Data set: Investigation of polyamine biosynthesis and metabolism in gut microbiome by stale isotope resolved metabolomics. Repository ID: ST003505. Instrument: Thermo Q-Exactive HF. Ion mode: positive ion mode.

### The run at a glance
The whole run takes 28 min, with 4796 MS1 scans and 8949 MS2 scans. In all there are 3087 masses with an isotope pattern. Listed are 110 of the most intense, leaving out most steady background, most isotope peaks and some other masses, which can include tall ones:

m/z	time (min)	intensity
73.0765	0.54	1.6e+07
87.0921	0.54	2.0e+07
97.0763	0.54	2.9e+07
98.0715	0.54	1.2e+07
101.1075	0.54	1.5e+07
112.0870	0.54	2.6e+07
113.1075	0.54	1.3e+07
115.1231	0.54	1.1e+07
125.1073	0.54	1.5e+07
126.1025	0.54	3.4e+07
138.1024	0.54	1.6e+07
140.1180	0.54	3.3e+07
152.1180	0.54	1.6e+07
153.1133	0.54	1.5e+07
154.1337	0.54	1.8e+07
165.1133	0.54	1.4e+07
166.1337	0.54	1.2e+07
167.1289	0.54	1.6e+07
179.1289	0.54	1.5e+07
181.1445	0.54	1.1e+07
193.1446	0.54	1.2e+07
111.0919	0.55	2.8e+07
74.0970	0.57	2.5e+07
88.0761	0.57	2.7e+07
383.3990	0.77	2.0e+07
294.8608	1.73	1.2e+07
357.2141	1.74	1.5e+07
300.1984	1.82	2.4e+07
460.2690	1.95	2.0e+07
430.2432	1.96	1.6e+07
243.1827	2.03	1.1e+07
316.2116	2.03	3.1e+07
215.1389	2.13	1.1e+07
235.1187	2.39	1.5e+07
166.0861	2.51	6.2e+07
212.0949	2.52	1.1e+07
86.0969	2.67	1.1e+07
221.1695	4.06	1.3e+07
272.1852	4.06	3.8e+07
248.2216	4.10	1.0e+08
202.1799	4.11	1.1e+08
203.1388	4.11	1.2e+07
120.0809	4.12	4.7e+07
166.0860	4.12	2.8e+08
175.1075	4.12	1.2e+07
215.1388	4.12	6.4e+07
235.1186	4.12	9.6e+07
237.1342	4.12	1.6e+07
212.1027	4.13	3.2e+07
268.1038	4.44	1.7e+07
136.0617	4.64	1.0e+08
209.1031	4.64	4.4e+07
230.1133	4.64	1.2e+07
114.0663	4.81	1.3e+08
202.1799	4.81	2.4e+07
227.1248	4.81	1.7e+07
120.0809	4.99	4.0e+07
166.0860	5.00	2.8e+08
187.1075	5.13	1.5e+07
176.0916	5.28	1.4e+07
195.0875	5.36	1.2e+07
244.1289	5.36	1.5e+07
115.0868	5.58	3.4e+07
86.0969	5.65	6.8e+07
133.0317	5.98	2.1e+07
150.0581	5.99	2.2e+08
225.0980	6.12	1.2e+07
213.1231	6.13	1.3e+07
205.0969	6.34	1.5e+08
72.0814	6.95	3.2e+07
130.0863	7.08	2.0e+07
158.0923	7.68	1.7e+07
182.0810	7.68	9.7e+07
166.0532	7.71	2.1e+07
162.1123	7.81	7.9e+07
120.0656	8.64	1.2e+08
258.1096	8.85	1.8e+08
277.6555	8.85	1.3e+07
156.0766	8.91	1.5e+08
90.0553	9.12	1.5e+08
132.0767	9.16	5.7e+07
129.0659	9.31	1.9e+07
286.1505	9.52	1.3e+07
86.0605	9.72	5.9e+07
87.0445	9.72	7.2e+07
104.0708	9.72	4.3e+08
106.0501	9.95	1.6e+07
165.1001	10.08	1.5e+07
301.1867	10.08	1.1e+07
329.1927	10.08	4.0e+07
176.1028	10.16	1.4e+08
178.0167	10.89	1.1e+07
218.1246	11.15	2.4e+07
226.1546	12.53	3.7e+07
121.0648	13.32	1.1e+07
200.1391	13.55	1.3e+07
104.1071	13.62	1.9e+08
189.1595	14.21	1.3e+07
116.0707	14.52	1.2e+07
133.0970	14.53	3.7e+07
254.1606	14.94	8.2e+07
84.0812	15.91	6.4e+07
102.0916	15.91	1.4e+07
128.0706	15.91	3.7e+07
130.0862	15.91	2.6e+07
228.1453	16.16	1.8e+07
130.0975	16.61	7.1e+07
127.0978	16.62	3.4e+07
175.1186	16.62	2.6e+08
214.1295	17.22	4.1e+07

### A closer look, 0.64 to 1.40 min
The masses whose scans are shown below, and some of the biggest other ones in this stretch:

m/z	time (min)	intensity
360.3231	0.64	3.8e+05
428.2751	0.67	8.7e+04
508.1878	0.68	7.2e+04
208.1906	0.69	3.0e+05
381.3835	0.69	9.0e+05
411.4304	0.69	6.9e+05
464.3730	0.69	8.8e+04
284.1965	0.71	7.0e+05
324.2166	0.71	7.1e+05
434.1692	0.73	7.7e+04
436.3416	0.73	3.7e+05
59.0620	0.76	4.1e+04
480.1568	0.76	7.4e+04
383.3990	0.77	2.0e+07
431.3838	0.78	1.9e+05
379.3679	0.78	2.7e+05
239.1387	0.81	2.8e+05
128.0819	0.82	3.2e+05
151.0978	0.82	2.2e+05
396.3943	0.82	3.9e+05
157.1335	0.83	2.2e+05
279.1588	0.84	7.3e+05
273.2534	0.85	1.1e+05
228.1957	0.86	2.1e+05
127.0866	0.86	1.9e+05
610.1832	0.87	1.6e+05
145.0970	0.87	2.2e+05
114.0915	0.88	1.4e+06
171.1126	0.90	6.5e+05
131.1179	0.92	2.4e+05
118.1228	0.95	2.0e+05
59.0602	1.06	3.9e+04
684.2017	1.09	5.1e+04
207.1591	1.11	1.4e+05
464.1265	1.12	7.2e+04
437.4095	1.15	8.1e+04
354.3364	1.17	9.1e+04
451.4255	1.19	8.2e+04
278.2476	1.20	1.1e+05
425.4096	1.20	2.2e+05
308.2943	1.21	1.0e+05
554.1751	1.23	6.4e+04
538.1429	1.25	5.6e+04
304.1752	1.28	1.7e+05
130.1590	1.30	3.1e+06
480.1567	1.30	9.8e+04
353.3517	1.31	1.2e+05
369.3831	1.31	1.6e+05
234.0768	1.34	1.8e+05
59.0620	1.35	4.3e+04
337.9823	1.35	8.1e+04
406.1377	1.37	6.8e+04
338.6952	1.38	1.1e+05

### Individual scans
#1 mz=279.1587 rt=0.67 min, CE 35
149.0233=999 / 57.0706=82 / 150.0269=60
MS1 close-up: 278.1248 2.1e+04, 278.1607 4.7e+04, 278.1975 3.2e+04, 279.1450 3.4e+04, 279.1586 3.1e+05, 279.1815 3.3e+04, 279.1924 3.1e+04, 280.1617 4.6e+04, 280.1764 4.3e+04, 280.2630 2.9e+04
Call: Ion C16H23O4+, likely [M+H]+ of C16H22O4; structure open. Class: Benzene and substituted derivatives.
Fragment ions:
149.0233: C8H5O3+
57.0706: C4H9+

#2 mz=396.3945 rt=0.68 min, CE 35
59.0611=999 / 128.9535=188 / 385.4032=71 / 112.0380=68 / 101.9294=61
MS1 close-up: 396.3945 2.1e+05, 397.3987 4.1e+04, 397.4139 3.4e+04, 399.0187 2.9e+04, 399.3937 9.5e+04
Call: Ion formula probably C24H50N3O+. Another ion of the same compound would help confirm this.
Fragment ions:
59.0611: C2H7N2+

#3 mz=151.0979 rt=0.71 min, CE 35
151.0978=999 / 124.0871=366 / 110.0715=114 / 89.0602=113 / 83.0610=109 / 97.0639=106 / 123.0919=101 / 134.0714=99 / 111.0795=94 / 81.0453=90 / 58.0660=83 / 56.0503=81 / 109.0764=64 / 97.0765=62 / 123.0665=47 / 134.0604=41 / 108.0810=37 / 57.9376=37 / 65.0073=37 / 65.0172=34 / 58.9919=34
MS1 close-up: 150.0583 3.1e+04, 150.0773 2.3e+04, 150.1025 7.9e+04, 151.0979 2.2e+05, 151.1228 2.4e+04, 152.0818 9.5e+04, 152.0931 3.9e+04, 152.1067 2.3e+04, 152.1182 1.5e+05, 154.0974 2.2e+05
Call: The ion is C7H11N4+.
Fragment ions:
151.0978: precursor
134.0714: C7H8N3+ loss of NH3
124.0871: C6H10N3+ loss of HCN
123.0665: C5H7N4+ loss of C2H4
110.0715: C5H8N3+ loss of C2H3N
109.0764: C6H9N2+ loss of CH2N2
97.0765: C5H9N2+ loss of C2H2N2
83.0610: C4H7N2+ loss of C3H4N2
81.0453: C4H5N2+ loss of C3H6N2
58.0660: C3H8N+ loss of C4H3N3
56.0503: C3H6N+ loss of C4H5N3

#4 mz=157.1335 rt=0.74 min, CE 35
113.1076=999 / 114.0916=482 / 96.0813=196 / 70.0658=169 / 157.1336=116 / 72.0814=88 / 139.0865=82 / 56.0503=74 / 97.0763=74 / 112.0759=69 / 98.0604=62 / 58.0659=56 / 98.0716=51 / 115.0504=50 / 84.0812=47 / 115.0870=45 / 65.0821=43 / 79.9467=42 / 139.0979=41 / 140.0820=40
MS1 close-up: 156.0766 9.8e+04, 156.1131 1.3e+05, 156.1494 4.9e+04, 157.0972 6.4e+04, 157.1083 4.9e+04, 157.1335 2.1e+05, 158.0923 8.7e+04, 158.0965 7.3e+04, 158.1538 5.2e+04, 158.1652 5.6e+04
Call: The ion is C8H17N2O+.
Fragment ions:
157.1336: precursor
115.0870: C5H11N2O+ loss of C3H6
114.0916: C6H12NO+ loss of C2H5N
113.1076: C6H13N2+ loss of C2H4O
112.0759: C6H10NO+ loss of C2H7N
98.0604: C5H8NO+ loss of C3H9N
97.0763: C5H9N2+ loss of C3H8O
96.0813: C6H10N+ loss of C2H7NO
84.0812: C5H10N+ loss of C3H7NO
72.0814: C4H10N+ loss of C4H7NO
70.0658: C4H8N+ loss of C4H9NO
58.0659: C3H8N+ loss of C5H9NO
56.0503: C3H6N+

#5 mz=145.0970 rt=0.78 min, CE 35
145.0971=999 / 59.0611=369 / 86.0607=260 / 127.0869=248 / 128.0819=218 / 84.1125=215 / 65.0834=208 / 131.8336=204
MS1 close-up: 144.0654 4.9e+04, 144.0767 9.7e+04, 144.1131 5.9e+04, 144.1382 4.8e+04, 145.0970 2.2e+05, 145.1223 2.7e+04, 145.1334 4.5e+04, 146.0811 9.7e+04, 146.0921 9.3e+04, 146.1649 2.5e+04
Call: The ion is C6H13N2O2+.
Fragment ions:
145.0971: precursor
127.0869: C6H11N2O+ loss of H2O
86.0607: C4H8NO+ loss of C2H5NO
59.0611: C2H7N2+ loss of C4H6O2
Possible structures for C6H12N2O2 [M+H]+ (probability):
2,4,5-trimethyl-1H-imidazole-4,5-diol, CC1=NC(C)(O)C(C)(O)N1: 0.14
N'-(2-hydroxy-4-oxobutyl)ethanimidamide, CC(N)=NCC(O)CC=O: 0.04
other: 0.82

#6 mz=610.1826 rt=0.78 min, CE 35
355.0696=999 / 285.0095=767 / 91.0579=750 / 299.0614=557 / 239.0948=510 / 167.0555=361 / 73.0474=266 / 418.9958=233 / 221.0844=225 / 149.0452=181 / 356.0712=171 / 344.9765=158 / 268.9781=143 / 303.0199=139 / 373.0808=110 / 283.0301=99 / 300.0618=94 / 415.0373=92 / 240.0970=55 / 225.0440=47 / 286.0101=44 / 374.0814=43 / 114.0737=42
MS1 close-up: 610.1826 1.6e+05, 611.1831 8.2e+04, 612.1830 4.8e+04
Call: Reads as siloxane background ion.

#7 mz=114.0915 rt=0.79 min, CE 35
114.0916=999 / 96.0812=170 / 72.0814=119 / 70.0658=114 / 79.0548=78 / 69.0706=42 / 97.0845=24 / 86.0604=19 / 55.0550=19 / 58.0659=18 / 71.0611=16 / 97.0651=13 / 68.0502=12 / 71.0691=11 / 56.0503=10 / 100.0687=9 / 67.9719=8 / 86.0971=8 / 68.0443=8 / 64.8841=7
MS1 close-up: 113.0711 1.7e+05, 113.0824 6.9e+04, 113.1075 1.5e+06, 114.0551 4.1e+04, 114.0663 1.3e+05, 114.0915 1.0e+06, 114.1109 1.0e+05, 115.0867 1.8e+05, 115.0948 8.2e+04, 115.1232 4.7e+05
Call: The ion is C6H12NO+.
Fragment ions:
114.0916: precursor
97.0651: C6H9O+ loss of NH3
96.0812: C6H10N+ loss of H2O
86.0971: C5H12N+ loss of CO
86.0604: C4H8NO+ loss of C2H4
79.0548: C6H7+ loss of H2O + NH3
72.0814: C4H10N+ loss of C2H2O
70.0658: C4H8N+ loss of C2H4O
69.0706: C5H9+ loss of CH3NO
68.0502: C4H6N+ loss of C2H6O
58.0659: C3H8N+ loss of C3H4O
56.0503: C3H6N+ loss of C3H6O
55.0550: C4H7+ loss of C2H5NO

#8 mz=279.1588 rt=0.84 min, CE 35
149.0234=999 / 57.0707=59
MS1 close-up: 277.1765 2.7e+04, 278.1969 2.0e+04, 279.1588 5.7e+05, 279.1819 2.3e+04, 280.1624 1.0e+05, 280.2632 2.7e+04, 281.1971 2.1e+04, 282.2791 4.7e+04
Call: Ion C16H23O4+, likely [M+H]+ of C16H22O4; structure open. Class: Benzene and substituted derivatives.
Fragment ions:
149.0234: C8H5O3+
57.0707: C4H9+

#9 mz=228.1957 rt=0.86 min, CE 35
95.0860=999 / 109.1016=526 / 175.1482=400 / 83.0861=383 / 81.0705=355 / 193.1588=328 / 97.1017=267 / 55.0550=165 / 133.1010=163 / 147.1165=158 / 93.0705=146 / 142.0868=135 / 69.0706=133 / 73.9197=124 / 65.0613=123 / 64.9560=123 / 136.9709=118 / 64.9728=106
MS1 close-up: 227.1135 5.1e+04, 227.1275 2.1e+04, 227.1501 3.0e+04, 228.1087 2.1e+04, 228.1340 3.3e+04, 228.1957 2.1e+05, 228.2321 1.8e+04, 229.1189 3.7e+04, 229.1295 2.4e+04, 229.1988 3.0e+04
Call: The ion is C13H26NO2+.
Fragment ions:
193.1588: C13H21O+ loss of H2O + NH3
175.1482: C13H19+ loss of 2 H2O + NH3
147.1165: C11H15+
142.0868: C7H12NO2+ loss of C6H14
133.1010: C10H13+
109.1016: C8H13+
97.1017: C7H13+
95.0860: C7H11+
93.0705: C7H9+
83.0861: C6H11+
81.0705: C6H9+
69.0706: C5H9+
55.0550: C4H7+

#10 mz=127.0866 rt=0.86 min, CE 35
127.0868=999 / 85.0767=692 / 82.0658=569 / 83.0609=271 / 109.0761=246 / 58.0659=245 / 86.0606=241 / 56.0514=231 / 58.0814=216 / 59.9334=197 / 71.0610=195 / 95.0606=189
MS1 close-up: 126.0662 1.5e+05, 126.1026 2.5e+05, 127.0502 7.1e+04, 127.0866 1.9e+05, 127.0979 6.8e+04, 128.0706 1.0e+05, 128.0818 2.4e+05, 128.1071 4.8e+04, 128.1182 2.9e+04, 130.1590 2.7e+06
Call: The ion is C6H11N2O+.
Fragment ions:
127.0868: precursor
109.0761: C6H9N2+ loss of H2O
95.0606: C5H7N2+ loss of CH4O
86.0606: C4H8NO+ loss of C2H3N
85.0767: C4H9N2+ loss of C2H2O
83.0609: C4H7N2+ loss of C2H4O
82.0658: C5H8N+ loss of CH3NO
71.0610: C3H7N2+ loss of C3H4O
58.0659: C3H8N+ loss of C3H3NO

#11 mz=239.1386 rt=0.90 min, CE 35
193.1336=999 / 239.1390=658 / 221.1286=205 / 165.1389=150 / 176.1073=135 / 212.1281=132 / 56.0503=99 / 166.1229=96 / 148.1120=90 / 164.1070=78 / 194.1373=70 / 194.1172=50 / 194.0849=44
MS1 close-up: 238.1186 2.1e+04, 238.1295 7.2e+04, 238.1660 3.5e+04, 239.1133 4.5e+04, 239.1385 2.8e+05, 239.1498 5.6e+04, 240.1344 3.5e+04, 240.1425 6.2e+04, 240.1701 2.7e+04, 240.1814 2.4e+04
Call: The ion is C12H19N2O3+. Class: Carboxylic acids and derivatives.
Fragment ions:
239.1390: precursor
221.1286: C12H17N2O2+ loss of H2O
212.1281: C11H18NO3+ loss of HCN
194.1172: C11H16NO2+ loss of CH3NO
193.1336: C11H17N2O+ loss of CH2O2
176.1073: C11H14NO+ loss of CH5NO2
166.1229: C10H16NO+ loss of C2H3NO2
165.1389: C10H17N2+ loss of C2H2O3
164.1070: C10H14NO+ loss of C2H5NO2
148.1120: C10H14N+ loss of C2H5NO3
56.0503: C3H6N+

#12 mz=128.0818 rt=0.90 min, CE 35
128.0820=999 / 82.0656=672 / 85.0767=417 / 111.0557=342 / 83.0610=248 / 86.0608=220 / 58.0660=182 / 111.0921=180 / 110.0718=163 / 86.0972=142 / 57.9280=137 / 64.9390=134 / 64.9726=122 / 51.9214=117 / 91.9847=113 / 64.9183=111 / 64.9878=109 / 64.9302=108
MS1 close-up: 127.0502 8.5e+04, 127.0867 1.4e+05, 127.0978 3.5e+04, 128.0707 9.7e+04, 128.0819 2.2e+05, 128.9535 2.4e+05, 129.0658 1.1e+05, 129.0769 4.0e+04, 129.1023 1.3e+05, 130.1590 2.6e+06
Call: The ion is C5H10N3O+.

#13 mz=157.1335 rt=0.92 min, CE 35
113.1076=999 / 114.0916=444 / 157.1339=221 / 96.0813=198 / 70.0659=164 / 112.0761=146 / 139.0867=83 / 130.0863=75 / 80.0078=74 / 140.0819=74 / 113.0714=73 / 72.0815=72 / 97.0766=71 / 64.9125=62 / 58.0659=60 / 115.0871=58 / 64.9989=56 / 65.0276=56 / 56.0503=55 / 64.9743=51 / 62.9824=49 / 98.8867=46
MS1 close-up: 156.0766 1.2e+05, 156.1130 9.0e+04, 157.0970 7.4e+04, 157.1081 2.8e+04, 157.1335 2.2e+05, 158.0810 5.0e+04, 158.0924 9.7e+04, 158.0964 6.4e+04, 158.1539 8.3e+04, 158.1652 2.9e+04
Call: The ion is C8H17N2O+.
Fragment ions:
157.1339: precursor
115.0871: C5H11N2O+ loss of C3H6
114.0916: C6H12NO+ loss of C2H5N
113.1076: C6H13N2+ loss of C2H4O
113.0714: C5H9N2O+ loss of C3H8
112.0761: C6H10NO+ loss of C2H7N
97.0766: C5H9N2+ loss of C3H8O
96.0813: C6H10N+ loss of C2H7NO
72.0815: C4H10N+ loss of C4H7NO
70.0659: C4H8N+ loss of C4H9NO
58.0659: C3H8N+ loss of C5H9NO
56.0503: C3H6N+

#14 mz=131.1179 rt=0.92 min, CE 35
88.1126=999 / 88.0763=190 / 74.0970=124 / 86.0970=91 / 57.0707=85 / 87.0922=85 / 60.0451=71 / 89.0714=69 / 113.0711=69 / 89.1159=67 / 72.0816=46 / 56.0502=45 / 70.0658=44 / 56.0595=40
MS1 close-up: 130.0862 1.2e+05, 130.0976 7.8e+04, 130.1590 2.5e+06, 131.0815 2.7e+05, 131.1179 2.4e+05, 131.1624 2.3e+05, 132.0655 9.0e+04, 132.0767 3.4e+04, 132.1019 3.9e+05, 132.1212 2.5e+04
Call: Ion C6H15N2O+, likely [M+H]+ of C6H14N2O; structure open. The spectrum may be mixed.
Fragment ions:
89.0714: C3H9N2O+ loss of C3H6
88.1126: C5H14N+ loss of HNCO
88.0763: C4H10NO+ loss of C2H5N
87.0922: C4H11N2+ loss of C2H4O
86.0970: C5H12N+ loss of CH3NO
74.0970: C4H12N+ loss of C2H3NO
72.0816: C4H10N+ loss of C2H5NO
70.0658: C4H8N+ loss of C2H7NO
60.0451: C2H6NO+ loss of C4H9N
57.0707: C4H9+ loss of C2H6N2O
56.0502: C3H6N+ loss of C3H9NO

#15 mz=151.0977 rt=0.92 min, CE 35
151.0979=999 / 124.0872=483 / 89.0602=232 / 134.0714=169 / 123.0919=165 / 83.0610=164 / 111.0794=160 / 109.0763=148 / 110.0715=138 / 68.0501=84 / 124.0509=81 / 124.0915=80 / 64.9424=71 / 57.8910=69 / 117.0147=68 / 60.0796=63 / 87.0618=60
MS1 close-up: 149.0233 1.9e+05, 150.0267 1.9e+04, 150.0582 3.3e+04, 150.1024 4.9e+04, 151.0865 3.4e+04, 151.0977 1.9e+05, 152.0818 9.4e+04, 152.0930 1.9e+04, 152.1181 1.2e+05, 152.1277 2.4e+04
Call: The ion is C7H11N4+.
Fragment ions:
151.0979: precursor
134.0714: C7H8N3+ loss of NH3
124.0872: C6H10N3+ loss of HCN
110.0715: C5H8N3+ loss of C2H3N
109.0763: C6H9N2+ loss of CH2N2
83.0610: C4H7N2+ loss of C3H4N2
68.0501: C4H6N+ loss of C3H5N3

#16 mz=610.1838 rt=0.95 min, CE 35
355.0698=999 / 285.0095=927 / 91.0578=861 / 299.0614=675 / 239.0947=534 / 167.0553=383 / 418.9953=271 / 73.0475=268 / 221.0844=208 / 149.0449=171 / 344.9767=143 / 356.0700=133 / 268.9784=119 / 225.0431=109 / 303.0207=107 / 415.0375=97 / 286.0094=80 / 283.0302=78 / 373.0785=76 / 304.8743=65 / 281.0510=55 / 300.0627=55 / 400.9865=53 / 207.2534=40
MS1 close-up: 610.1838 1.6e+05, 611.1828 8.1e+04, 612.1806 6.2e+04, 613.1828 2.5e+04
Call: Reads as siloxane background ion.

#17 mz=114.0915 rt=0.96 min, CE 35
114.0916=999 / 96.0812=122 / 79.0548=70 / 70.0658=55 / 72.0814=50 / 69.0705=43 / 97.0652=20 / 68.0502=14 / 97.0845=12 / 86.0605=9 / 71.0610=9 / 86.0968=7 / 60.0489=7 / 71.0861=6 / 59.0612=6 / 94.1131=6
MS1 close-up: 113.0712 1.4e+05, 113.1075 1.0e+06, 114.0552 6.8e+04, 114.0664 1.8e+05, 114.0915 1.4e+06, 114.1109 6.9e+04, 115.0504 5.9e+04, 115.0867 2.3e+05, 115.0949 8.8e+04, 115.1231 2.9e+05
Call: The ion is C6H12NO+.
Fragment ions:
114.0916: precursor
97.0652: C6H9O+ loss of NH3
96.0812: C6H10N+ loss of H2O
86.0968: C5H12N+ loss of CO
86.0605: C4H8NO+ loss of C2H4
79.0548: C6H7+ loss of H2O + NH3
72.0814: C4H10N+ loss of C2H2O
71.0861: C5H11+ loss of HNCO
70.0658: C4H8N+ loss of C2H4O
69.0705: C5H9+ loss of CH3NO
68.0502: C4H6N+ loss of C2H6O

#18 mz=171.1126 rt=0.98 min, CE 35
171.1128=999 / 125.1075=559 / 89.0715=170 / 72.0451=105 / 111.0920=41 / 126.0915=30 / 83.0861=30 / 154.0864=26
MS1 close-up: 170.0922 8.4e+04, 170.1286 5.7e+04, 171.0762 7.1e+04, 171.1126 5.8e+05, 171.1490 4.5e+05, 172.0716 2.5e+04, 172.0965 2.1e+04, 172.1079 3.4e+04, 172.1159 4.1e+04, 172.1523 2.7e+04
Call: The ion is C8H15N2O2+.
Fragment ions:
171.1128: precursor
154.0864: C8H12NO2+ loss of NH3
126.0915: C7H12NO+ loss of CH3NO
125.1075: C7H13N2+ loss of CH2O2
111.0920: C6H11N2+ loss of C2H4O2
89.0715: C3H9N2O+ loss of C5H6O
83.0861: C6H11+ loss of C2H4N2O2
72.0451: C3H6NO+ loss of C5H9NO

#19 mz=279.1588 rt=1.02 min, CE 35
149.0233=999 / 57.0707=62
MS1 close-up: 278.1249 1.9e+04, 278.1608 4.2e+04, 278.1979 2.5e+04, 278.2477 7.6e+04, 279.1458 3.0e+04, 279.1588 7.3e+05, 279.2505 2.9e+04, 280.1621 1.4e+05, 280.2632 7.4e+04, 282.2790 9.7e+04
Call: Ion C16H23O4+, likely [M+H]+ of C16H22O4; structure open. Class: Benzene and substituted derivatives.
Fragment ions:
149.0233: C8H5O3+
57.0707: C4H9+

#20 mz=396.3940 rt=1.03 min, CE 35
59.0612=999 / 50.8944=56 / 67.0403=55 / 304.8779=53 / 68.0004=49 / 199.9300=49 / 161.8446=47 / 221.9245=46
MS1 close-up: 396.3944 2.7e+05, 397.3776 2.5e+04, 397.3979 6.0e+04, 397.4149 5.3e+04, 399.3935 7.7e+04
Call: Ion formula probably C24H50N3O+. Another ion of the same compound would help confirm this.
Fragment ions:
59.0612: C2H7N2+

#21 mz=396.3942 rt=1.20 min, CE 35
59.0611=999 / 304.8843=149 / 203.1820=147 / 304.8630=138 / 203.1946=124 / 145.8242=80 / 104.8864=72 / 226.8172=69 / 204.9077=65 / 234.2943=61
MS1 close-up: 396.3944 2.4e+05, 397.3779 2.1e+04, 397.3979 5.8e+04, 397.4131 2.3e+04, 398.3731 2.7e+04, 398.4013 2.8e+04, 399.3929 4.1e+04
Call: Ion formula probably C24H50N3O+. Another ion of the same compound would help confirm this.
Fragment ions:
59.0611: C2H7N2+

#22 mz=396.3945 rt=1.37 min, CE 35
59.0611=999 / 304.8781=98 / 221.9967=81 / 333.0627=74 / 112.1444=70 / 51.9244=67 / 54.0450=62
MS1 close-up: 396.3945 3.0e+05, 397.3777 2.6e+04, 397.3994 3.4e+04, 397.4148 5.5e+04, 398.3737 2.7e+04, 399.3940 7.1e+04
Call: The ion is C24H50N3O+. Another ion of the same compound would help confirm this.
Fragment ions:
59.0611: C2H7N2+

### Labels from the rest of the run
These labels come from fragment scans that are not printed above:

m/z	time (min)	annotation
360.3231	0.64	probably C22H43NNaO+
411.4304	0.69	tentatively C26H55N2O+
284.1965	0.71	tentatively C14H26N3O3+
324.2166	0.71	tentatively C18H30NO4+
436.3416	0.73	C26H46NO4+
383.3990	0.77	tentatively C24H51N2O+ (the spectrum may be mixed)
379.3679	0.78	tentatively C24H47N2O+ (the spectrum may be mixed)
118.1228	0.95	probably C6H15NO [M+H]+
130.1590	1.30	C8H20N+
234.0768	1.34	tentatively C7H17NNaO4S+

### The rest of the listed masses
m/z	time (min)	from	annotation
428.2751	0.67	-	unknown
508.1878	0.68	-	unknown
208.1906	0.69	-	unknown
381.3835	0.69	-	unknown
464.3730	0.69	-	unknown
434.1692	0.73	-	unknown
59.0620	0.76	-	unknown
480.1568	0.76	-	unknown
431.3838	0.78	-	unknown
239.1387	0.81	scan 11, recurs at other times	C12H19N2O3+ (perhaps background, or a peak's tail)
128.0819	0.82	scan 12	probably C5H10N3O+
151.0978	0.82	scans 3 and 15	C7H11N4+
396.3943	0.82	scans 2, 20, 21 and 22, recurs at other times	tentatively C24H50N3O+ (perhaps background, or a peak's tail)
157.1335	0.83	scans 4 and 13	C8H17N2O+
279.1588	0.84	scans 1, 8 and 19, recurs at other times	probably C16H22O4 [M+H]+ (perhaps background, or a peak's tail)
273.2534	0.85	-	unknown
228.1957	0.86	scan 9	C13H26NO2+
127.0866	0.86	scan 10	C6H11N2O+
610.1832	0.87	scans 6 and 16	probably a siloxane background ion
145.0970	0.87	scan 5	C6H13N2O2+
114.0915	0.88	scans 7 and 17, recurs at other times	C6H12NO+ (perhaps background, or a peak's tail)
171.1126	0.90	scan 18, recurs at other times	C8H15N2O2+ (perhaps background, or a peak's tail)
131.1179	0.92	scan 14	probably C6H14N2O [M+H]+ (the spectrum may be mixed)
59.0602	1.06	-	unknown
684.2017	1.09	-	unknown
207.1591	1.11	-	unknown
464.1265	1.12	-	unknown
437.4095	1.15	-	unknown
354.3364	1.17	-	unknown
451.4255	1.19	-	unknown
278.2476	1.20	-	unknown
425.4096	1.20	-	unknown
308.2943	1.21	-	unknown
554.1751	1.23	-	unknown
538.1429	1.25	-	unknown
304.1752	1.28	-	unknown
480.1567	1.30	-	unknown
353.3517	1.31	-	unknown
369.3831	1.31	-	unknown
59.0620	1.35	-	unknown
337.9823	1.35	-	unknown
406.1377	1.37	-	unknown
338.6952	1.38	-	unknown